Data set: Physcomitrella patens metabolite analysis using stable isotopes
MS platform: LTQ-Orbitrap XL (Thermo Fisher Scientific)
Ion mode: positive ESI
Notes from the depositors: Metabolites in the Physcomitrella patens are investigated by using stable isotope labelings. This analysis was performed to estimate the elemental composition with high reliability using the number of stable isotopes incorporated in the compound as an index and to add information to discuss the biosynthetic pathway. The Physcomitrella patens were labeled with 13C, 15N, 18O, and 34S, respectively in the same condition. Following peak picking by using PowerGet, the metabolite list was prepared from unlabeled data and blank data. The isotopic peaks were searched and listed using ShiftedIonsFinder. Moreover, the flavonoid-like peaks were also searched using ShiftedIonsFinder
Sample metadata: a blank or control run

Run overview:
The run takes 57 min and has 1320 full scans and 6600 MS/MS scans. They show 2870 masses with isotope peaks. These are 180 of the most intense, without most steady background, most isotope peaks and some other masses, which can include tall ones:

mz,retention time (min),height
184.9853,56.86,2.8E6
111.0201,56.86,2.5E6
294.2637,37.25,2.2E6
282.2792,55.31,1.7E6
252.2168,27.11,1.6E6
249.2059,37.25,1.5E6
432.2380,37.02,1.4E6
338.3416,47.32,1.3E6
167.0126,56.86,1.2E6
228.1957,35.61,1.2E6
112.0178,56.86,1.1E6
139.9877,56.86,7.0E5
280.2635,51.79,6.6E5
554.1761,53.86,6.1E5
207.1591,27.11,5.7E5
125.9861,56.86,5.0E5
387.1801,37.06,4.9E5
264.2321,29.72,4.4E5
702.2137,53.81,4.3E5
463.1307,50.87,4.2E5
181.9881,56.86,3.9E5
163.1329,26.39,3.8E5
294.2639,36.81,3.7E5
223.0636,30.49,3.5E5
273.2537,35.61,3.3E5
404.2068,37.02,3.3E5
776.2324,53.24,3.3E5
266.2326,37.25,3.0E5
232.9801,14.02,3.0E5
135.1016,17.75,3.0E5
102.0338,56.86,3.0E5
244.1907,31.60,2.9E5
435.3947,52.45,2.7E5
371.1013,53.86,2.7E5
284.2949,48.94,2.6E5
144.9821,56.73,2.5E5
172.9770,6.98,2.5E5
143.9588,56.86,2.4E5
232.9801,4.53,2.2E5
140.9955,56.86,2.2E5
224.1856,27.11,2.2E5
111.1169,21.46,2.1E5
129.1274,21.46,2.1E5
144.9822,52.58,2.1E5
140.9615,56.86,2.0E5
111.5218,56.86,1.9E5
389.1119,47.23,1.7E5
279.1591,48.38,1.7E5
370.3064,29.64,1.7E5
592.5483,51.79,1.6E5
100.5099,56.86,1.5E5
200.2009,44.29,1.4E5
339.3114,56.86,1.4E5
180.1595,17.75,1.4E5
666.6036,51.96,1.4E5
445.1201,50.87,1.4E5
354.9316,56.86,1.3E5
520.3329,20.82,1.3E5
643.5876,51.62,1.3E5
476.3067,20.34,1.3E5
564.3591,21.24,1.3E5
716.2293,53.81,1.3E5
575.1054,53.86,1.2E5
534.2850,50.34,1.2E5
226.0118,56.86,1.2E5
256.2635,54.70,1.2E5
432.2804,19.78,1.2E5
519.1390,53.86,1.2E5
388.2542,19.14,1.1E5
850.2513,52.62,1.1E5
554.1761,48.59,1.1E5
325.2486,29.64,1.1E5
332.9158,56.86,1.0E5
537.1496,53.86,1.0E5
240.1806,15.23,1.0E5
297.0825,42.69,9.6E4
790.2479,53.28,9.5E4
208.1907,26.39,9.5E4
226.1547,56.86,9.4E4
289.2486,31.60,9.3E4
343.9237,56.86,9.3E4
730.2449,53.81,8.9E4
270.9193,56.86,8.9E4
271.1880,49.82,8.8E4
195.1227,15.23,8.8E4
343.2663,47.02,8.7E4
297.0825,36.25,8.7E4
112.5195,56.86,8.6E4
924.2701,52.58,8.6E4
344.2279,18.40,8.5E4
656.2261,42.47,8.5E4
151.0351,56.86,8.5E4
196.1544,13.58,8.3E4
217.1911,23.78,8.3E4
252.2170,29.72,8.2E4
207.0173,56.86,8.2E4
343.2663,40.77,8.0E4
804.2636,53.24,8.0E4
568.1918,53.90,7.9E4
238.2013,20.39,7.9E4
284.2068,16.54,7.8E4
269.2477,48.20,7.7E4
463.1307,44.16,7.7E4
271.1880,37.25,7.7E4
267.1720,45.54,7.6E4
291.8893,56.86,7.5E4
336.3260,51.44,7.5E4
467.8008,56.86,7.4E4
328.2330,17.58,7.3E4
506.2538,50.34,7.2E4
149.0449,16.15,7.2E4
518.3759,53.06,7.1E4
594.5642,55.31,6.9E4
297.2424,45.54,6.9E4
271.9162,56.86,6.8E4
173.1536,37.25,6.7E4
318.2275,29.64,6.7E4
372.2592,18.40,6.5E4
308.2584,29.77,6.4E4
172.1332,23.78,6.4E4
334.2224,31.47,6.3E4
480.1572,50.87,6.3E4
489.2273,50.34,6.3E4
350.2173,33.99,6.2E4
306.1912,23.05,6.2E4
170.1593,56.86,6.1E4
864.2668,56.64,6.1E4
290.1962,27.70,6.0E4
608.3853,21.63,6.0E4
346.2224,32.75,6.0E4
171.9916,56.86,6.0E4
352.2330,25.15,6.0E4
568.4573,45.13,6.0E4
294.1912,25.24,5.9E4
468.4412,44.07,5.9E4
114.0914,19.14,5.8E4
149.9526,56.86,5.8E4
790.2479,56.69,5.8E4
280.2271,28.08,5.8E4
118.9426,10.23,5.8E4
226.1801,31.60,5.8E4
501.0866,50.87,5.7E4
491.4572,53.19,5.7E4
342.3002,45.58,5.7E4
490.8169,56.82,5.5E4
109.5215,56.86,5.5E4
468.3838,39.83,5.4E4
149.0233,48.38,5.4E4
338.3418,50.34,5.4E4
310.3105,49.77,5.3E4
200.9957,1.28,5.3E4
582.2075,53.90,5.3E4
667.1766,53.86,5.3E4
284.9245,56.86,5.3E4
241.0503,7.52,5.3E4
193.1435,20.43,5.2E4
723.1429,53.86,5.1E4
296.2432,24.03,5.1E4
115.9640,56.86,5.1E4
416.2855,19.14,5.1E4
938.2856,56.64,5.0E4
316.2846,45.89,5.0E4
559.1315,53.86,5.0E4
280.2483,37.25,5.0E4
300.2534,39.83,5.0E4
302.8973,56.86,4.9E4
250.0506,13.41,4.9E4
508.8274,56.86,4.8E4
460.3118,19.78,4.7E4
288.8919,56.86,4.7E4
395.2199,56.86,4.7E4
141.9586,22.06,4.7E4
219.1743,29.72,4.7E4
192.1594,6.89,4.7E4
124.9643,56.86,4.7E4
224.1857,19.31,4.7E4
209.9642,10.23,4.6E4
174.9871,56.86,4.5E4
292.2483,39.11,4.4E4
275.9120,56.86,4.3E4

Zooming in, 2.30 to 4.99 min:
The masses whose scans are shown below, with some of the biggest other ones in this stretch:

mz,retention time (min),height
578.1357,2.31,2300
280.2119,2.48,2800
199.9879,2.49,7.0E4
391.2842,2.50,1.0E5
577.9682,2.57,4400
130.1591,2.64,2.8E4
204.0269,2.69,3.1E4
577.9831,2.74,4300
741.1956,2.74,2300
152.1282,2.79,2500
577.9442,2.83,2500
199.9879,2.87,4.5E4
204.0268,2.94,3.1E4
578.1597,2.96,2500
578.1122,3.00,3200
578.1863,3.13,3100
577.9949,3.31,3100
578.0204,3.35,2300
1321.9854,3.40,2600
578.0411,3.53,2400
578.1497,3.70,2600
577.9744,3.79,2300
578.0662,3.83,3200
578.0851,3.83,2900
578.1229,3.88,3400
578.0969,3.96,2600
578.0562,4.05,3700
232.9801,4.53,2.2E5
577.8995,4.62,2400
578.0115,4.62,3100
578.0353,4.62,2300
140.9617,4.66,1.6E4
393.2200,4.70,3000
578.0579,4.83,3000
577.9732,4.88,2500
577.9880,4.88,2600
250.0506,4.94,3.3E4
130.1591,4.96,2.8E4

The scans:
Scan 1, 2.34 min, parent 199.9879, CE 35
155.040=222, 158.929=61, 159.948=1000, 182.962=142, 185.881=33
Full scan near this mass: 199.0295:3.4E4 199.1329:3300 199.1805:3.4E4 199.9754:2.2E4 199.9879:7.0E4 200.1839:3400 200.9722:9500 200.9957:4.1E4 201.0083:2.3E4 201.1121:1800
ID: Likely inorganic or metal-containing ion.

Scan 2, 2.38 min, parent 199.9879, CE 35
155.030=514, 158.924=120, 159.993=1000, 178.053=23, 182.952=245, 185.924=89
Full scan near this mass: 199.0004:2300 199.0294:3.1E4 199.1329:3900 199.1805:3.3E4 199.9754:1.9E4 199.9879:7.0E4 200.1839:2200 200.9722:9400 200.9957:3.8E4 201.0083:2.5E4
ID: Likely inorganic or metal-containing ion. This scan alone may not settle the call.

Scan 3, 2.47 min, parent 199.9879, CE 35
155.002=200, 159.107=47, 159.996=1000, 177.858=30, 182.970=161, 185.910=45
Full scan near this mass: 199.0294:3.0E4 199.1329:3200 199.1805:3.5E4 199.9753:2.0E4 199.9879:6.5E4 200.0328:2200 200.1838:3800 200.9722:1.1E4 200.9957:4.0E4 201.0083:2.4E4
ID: Likely inorganic or metal-containing ion. This scan alone may not settle the call.

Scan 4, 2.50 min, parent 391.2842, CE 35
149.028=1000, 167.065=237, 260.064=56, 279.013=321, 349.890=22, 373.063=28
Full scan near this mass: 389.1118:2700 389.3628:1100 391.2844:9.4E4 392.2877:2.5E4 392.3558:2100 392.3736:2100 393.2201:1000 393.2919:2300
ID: Ion formula probably C24H39O4+. Much of the strong signal is not assigned to this ion.

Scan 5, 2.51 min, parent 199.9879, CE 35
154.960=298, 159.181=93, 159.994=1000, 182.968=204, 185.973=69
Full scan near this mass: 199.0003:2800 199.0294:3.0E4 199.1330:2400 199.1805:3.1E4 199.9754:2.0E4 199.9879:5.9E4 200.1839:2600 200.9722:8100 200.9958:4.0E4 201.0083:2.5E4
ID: Likely inorganic or metal-containing ion. This scan alone may not settle the call.

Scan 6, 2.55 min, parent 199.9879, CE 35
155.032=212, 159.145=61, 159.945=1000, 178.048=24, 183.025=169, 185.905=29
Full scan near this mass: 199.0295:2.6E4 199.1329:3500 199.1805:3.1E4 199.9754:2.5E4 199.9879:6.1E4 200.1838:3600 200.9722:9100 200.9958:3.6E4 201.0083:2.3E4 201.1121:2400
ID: Likely inorganic or metal-containing ion. This scan alone may not settle the call.

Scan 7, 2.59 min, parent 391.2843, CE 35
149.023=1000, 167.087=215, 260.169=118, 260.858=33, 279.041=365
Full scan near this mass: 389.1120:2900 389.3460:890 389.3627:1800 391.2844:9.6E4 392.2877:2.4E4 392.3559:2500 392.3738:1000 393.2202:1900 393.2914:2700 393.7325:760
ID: Ion formula probably C24H39O4+.
Peak assignments: m/z 149.023 C8H5O3+; m/z 167.087 C13H11+

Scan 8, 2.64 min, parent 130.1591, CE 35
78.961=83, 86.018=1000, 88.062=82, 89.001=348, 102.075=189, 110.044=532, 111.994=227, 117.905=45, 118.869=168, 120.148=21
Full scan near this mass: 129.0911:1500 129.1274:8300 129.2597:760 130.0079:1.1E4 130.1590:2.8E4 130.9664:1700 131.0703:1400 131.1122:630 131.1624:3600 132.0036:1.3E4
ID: Ion formula probably C8H20N+. This scan alone may not settle the call. Much of the strong signal is not assigned to this ion.

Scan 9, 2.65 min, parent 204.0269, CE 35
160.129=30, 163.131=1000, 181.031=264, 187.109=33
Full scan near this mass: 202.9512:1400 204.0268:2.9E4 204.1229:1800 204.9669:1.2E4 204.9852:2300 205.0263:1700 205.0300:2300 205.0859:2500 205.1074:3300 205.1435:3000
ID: Likely inorganic or metal-containing ion. This scan alone may not settle the call.

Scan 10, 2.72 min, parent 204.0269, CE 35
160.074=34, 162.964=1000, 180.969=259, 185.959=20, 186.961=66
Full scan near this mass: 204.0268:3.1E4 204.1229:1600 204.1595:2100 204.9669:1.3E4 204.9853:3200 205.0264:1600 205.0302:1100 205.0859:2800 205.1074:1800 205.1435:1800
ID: Likely inorganic or metal-containing ion.

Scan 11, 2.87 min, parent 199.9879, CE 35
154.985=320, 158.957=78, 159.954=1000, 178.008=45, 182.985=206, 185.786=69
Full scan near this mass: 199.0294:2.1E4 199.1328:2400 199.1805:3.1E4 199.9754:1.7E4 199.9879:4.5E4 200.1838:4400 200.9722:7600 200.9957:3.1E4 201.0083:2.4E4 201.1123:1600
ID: Likely inorganic or metal-containing ion.

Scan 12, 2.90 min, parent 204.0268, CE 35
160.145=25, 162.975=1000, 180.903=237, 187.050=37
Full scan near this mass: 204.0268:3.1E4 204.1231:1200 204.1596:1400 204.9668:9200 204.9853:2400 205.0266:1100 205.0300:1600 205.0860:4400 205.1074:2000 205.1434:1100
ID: Likely inorganic or metal-containing ion.

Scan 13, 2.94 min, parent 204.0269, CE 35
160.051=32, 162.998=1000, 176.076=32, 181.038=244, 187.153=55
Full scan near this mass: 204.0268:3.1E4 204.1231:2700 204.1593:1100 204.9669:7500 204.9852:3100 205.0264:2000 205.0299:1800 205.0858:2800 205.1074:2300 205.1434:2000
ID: Likely inorganic or metal-containing ion. This scan alone may not settle the call.

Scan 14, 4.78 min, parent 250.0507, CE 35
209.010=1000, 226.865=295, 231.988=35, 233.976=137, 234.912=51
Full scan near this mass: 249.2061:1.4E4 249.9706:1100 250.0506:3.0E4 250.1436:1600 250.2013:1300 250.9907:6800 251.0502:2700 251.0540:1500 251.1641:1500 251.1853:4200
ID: Likely inorganic or metal-containing ion. This scan alone may not settle the call.

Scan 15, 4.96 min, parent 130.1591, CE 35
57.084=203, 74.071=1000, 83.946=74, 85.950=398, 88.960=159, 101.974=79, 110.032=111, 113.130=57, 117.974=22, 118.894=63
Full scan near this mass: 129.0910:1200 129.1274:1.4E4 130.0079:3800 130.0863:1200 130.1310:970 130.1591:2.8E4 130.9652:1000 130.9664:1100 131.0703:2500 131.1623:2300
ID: Ion formula probably C8H20N+. Much of the strong signal is not assigned to this ion.

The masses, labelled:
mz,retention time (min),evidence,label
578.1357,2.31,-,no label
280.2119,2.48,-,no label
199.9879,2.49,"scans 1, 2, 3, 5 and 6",probably an inorganic or metal-containing ion
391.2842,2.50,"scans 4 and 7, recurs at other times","tentatively C24H39O4+ (the spectrum may be mixed) (perhaps background, or a peak's tail)"
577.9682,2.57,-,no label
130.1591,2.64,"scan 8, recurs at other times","tentatively C8H20N+ (the spectrum may be mixed) (perhaps background, or a peak's tail)"
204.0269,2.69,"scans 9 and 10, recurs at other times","probably an inorganic or metal-containing ion (perhaps background, or a peak's tail)"
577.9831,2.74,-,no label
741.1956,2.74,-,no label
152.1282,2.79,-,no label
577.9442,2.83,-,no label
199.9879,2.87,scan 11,probably an inorganic or metal-containing ion
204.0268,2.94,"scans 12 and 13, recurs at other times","probably an inorganic or metal-containing ion (perhaps background, or a peak's tail)"
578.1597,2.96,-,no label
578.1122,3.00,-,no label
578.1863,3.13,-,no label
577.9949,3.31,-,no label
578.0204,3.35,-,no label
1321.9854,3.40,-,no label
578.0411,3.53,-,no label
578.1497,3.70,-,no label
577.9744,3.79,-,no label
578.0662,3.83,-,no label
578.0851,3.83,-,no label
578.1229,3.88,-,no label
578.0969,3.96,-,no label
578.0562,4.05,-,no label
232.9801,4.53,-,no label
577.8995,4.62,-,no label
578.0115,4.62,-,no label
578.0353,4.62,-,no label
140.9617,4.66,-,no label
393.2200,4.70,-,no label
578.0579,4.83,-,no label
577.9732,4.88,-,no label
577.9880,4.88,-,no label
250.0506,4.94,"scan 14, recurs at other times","probably an inorganic or metal-containing ion (perhaps background, or a peak's tail)"
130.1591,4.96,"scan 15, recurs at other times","tentatively C8H20N+ (the spectrum may be mixed) (perhaps background, or a peak's tail)"